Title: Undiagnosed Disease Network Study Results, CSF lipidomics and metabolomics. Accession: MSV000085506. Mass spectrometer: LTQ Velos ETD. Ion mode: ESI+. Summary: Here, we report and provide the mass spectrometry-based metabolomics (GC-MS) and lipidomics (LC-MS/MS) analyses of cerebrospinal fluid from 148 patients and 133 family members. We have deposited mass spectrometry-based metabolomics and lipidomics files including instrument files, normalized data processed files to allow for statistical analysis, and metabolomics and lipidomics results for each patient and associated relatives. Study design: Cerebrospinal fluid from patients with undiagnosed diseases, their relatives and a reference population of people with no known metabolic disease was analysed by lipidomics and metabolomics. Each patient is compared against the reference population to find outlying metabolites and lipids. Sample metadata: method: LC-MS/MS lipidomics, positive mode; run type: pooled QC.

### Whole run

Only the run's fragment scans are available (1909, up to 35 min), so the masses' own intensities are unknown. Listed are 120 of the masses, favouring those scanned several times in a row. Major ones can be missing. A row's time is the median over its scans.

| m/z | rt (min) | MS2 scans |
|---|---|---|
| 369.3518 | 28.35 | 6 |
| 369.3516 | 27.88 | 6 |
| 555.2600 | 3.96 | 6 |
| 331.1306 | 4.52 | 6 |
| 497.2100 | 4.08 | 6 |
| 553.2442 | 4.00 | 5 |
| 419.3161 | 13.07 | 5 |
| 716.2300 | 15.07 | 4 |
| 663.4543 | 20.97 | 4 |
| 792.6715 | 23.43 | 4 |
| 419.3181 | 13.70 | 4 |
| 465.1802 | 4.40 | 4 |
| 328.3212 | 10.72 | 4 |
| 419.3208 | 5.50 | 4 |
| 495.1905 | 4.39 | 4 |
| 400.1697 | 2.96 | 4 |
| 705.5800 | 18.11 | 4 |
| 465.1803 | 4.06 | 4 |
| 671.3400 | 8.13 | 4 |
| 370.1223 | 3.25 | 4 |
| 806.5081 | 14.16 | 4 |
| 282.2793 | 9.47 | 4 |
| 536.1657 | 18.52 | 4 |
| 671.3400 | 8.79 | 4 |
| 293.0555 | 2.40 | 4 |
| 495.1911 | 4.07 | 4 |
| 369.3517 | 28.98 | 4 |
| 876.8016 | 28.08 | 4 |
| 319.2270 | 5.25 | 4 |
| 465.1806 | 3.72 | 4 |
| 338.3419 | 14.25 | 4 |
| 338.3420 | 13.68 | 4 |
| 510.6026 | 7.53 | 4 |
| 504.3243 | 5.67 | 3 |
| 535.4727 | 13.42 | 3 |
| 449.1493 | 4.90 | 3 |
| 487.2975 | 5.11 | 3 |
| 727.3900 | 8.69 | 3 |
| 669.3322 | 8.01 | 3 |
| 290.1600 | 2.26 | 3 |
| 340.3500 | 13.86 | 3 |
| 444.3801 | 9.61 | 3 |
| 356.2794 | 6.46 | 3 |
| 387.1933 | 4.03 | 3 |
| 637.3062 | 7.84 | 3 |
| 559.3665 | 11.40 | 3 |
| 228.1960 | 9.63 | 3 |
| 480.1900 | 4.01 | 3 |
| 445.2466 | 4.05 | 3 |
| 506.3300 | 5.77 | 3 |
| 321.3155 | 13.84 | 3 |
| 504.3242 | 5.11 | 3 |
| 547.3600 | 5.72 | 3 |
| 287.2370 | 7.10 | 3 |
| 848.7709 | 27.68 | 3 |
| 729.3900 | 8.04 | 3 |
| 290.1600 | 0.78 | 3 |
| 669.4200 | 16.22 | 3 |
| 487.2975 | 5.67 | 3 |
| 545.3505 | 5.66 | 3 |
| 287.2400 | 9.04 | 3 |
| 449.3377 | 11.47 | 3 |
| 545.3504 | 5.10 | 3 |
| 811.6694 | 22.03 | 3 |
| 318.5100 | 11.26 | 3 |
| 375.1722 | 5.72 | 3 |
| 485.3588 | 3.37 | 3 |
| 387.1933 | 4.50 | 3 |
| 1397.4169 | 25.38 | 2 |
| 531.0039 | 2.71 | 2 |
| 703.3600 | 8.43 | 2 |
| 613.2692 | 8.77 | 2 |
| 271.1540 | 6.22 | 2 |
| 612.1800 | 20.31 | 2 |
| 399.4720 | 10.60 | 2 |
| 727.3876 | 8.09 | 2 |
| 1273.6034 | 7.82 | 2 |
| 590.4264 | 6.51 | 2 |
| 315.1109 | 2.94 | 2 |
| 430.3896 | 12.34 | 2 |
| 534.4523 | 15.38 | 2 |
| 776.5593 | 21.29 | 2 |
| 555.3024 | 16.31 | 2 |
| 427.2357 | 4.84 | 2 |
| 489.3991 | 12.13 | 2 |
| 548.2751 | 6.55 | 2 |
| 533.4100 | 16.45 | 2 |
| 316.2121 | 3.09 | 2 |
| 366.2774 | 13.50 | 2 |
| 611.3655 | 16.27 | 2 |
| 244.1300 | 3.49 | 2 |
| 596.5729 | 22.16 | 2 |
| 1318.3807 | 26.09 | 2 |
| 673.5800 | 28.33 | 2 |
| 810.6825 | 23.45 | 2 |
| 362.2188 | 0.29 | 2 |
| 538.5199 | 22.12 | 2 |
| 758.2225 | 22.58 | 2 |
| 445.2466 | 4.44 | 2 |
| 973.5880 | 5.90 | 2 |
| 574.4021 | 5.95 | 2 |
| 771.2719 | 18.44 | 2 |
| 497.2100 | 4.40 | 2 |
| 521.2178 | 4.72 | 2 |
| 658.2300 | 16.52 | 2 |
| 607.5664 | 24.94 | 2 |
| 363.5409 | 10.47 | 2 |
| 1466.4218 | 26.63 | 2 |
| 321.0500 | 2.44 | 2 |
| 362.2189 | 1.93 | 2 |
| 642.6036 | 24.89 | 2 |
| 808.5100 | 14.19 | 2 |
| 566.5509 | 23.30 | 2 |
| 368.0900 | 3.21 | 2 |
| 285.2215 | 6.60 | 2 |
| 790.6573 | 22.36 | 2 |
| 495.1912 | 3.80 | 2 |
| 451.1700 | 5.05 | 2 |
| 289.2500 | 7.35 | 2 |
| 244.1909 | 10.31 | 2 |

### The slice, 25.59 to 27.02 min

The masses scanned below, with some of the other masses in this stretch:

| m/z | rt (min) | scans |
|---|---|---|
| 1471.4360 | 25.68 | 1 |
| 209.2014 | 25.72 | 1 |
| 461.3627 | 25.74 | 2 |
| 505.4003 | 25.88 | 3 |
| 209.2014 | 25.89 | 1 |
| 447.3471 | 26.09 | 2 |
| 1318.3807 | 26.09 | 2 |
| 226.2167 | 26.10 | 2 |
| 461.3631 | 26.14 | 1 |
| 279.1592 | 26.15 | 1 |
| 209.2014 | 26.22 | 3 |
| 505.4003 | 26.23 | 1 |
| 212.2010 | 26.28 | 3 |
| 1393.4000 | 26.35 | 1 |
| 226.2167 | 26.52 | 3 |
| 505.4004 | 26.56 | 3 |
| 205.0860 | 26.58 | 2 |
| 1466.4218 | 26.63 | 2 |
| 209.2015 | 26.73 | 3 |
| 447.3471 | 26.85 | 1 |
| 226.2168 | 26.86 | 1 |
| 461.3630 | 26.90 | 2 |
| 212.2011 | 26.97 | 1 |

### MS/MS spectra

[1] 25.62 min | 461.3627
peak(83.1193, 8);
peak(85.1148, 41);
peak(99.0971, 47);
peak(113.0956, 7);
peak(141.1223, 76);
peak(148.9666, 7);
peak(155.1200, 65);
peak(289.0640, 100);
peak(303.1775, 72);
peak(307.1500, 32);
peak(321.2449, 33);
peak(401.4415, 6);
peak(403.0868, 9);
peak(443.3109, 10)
Best ion formula, uncertain: C29H49O4+. Much of the strong signal is not assigned to this ion.

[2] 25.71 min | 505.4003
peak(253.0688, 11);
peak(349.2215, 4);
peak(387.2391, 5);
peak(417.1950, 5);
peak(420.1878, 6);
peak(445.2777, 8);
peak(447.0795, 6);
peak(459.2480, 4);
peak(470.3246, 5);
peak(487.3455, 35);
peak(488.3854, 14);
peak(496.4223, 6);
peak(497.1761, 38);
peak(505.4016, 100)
Best ion formula, uncertain: C30H53N2O4+. A better scan would help confirm this.

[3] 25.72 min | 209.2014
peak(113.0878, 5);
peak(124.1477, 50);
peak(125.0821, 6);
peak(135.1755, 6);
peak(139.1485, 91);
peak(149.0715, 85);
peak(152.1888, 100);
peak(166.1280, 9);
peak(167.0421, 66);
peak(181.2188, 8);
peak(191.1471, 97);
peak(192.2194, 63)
Ion formula C13H25N2+; adduct and structure open. A better scan would help confirm this.

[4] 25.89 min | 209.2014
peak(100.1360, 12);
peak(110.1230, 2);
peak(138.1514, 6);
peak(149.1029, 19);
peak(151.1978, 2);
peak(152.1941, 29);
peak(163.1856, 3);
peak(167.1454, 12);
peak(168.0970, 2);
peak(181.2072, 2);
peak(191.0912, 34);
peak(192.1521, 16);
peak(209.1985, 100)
Ion formula C13H25N2+; adduct and structure open. A better scan would help confirm this.

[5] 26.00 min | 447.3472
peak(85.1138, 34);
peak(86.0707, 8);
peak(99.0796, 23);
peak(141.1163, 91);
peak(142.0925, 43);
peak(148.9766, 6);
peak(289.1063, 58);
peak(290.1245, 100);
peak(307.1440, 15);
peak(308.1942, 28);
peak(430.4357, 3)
Best ion formula, uncertain: C28H47O4+. A better scan would help confirm this. Much of the strong signal is not assigned to this ion.

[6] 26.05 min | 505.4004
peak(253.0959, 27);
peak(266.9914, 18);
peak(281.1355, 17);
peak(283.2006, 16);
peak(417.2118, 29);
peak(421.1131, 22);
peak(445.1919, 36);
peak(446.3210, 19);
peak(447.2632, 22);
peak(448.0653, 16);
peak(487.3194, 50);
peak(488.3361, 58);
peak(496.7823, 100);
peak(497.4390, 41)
Best ion formula, uncertain: C30H53N2O4+. A better scan would help confirm this. Much of the strong signal is not assigned to this ion.

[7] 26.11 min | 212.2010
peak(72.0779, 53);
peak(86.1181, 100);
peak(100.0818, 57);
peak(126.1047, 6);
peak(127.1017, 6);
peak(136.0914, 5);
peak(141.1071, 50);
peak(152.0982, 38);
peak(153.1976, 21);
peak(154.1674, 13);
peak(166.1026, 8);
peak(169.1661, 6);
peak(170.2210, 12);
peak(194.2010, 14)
Ion formula C13H26NO+; adduct and structure open. A better scan would help confirm this. Much of the strong signal is not assigned to this ion.

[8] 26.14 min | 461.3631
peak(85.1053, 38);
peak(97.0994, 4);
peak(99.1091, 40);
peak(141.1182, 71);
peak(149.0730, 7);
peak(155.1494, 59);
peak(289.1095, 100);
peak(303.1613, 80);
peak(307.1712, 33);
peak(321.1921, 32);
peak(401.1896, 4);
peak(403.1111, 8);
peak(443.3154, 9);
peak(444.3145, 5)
Best ion formula, uncertain: C29H49O4+. This ion alone may not settle the call. Much of the strong signal is not assigned to this ion.

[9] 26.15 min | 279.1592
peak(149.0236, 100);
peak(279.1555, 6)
C16H23O4+; most likely C16H22O4 as [M+H]+. No structure assigned. (p = 0.89). Likely class: Benzene and substituted derivatives.
Fragment ions:
149.0236 C8H5O3+

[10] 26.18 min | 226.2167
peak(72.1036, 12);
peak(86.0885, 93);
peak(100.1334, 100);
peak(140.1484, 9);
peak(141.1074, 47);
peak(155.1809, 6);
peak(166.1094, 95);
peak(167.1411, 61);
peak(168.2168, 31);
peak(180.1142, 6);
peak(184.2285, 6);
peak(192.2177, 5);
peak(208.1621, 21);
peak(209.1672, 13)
Best ion formula, uncertain: C14H28NO+. A better scan would help confirm this. Much of the strong signal is not assigned to this ion.

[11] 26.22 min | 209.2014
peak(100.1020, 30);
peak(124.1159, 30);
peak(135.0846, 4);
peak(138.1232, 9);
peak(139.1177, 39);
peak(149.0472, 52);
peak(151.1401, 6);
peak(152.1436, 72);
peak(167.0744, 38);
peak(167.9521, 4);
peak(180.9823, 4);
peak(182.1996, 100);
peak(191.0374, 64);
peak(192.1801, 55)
Ion formula C13H25N2+; adduct and structure open. A better scan would help confirm this.

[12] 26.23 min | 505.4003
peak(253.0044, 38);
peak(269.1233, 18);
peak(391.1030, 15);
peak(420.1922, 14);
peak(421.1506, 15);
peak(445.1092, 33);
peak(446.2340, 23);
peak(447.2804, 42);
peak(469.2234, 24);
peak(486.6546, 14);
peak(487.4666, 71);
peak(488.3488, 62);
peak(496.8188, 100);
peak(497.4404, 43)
Best ion formula, uncertain: C30H53N2O4+. A better scan would help confirm this.

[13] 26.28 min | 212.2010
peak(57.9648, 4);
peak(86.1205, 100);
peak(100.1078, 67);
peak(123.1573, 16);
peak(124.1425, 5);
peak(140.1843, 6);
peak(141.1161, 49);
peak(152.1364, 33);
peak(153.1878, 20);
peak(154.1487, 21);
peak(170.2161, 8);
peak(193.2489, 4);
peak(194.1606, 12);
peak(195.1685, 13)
Best ion formula, uncertain: C13H26NO+. Much of the strong signal is not assigned to this ion.

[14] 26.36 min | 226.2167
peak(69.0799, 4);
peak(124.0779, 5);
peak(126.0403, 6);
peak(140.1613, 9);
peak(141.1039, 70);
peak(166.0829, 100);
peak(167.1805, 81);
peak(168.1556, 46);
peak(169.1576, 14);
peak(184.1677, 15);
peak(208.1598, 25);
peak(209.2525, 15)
Best ion formula, uncertain: C14H28NO+. A better scan would help confirm this.

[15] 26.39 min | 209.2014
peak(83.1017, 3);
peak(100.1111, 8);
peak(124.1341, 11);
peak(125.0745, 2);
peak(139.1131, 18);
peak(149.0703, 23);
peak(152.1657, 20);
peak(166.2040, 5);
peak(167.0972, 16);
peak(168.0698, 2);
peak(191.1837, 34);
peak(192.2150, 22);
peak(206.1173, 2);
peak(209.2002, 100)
Ion formula C13H25N2+; adduct and structure open. A better scan would help confirm this.

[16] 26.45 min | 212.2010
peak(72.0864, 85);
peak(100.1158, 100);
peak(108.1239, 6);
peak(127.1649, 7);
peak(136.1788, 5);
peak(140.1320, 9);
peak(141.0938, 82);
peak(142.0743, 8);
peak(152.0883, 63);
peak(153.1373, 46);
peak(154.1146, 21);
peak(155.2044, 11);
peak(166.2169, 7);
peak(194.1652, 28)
Best ion formula, uncertain: C13H26NO+. A better scan would help confirm this.

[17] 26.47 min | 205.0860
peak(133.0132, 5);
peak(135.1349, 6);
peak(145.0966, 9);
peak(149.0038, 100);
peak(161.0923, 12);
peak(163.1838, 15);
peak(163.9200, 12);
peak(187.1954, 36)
Best ion formula, uncertain: C12H13O3+. A better scan would help confirm this. Much of the strong signal is not assigned to this ion.

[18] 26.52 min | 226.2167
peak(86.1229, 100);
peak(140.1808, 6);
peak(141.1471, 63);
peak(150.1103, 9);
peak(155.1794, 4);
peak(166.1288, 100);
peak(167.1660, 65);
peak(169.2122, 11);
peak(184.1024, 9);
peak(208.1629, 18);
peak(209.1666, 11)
Best ion formula, uncertain: C14H28NO+. A better scan would help confirm this.

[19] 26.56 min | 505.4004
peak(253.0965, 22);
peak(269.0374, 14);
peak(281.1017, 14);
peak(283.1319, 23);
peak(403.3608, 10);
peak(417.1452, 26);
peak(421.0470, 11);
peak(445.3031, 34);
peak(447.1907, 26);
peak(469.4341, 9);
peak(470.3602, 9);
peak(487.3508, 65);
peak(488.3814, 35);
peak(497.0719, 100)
Best ion formula, uncertain: C30H53N2O4+. A better scan would help confirm this.

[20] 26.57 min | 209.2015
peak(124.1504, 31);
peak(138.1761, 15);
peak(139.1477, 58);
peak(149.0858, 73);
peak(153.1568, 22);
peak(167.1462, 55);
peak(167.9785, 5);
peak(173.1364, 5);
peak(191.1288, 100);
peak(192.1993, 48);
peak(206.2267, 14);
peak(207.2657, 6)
Best ion formula, uncertain: C13H25N2+. A better scan would help confirm this.

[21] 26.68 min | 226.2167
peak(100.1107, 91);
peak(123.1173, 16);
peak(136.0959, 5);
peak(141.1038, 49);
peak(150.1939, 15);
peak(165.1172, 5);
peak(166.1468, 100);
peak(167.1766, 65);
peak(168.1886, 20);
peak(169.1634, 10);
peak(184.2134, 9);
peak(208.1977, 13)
Best ion formula, uncertain: C14H28NO+. A better scan would help confirm this.

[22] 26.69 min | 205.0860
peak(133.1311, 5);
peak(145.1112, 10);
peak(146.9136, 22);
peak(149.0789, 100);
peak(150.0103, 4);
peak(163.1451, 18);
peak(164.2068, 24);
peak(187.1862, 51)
Best ion formula, uncertain: C12H13O3+. A better scan would help confirm this. Much of the strong signal is not assigned to this ion.

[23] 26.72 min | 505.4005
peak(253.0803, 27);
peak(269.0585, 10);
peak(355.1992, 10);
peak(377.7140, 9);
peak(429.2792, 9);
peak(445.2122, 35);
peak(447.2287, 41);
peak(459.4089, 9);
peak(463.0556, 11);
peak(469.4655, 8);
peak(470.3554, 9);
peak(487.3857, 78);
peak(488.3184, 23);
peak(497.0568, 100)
Best ion formula, uncertain: C30H53N2O4+. A better scan would help confirm this.

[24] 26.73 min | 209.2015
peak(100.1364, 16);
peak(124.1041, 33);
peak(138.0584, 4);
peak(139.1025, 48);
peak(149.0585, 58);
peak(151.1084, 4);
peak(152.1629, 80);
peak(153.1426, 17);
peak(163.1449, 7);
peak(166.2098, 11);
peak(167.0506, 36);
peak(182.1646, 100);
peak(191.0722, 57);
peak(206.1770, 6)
Best ion formula, uncertain: C13H25N2+. A better scan would help confirm this.

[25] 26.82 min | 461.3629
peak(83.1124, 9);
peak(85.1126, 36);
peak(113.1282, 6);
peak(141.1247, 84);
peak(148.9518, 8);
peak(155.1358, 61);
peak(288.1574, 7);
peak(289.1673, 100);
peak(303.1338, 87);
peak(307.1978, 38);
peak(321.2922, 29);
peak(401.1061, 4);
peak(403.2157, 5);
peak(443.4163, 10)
Best ion formula, uncertain: C29H49O4+. A better scan would help confirm this. Much of the strong signal is not assigned to this ion.

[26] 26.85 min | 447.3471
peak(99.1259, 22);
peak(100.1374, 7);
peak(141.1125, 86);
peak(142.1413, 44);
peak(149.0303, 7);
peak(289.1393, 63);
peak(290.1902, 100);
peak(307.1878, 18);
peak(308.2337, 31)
Best ion formula, uncertain: C28H47O4+. Much of the strong signal is not assigned to this ion.

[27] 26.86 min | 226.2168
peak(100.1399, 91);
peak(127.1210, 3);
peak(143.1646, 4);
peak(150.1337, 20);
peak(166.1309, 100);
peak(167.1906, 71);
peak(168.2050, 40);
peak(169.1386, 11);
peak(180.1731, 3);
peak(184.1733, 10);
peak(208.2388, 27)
Best ion formula, uncertain: C14H28NO+. A better scan would help confirm this.

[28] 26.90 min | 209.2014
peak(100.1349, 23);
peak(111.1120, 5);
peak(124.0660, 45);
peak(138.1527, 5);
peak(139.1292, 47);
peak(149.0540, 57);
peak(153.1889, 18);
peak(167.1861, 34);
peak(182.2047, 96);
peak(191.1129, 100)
Best ion formula, uncertain: C13H25N2+. A better scan would help confirm this.

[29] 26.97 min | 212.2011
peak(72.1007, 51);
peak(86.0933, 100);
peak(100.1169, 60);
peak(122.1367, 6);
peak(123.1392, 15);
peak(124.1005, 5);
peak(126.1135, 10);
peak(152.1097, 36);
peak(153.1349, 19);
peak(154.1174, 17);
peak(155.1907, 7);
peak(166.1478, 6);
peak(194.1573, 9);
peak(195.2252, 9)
Best ion formula, uncertain: C13H26NO+. A better scan would help confirm this. Much of the strong signal is not assigned to this ion.

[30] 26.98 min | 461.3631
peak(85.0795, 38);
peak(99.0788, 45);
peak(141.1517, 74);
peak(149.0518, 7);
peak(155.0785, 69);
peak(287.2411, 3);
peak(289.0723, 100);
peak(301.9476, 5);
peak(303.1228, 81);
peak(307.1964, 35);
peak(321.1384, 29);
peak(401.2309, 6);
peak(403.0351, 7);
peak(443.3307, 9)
Best ion formula, uncertain: C29H49O4+. This ion alone may not settle the call. Much of the strong signal is not assigned to this ion.

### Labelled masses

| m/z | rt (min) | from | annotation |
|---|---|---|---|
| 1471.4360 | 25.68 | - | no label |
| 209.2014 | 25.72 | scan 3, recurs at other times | probably C13H25N2+ (perhaps background, or a peak's tail) |
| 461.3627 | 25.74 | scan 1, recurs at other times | tentatively C29H49O4+ (the spectrum may be mixed) (perhaps background, or a peak's tail) |
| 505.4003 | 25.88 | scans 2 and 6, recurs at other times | tentatively C30H53N2O4+ (perhaps background, or a peak's tail) |
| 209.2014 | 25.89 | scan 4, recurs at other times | probably C13H25N2+ (perhaps background, or a peak's tail) |
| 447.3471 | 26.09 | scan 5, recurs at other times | tentatively C28H47O4+ (the spectrum may be mixed) (perhaps background, or a peak's tail) |
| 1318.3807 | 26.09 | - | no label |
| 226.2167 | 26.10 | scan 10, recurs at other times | tentatively C14H28NO+ (the spectrum may be mixed) (perhaps background, or a peak's tail) |
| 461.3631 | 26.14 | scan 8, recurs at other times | tentatively C29H49O4+ (the spectrum may be mixed) (perhaps background, or a peak's tail) |
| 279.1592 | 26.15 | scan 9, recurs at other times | probably C16H22O4 [M+H]+ (perhaps background, or a peak's tail) |
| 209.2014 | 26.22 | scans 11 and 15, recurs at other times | probably C13H25N2+ (perhaps background, or a peak's tail) |
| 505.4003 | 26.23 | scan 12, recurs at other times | tentatively C30H53N2O4+ (perhaps background, or a peak's tail) |
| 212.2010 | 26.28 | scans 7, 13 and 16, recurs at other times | probably C13H26NO+ (the spectrum may be mixed) (perhaps background, or a peak's tail) |
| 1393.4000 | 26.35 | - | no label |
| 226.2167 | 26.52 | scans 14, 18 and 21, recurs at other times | tentatively C14H28NO+ (perhaps background, or a peak's tail) |
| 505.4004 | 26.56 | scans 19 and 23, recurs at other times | tentatively C30H53N2O4+ (perhaps background, or a peak's tail) |
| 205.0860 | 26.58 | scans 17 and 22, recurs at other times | tentatively C12H13O3+ (the spectrum may be mixed) (perhaps background, or a peak's tail) |
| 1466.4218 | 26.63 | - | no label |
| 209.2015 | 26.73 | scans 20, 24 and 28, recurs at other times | tentatively C13H25N2+ (perhaps background, or a peak's tail) |
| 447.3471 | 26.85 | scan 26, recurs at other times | tentatively C28H47O4+ (the spectrum may be mixed) (perhaps background, or a peak's tail) |
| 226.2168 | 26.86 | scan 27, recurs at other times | tentatively C14H28NO+ (perhaps background, or a peak's tail) |
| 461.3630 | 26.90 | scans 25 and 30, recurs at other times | tentatively C29H49O4+ (the spectrum may be mixed) (perhaps background, or a peak's tail) |
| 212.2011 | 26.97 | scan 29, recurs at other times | tentatively C13H26NO+ (the spectrum may be mixed) (perhaps background, or a peak's tail) |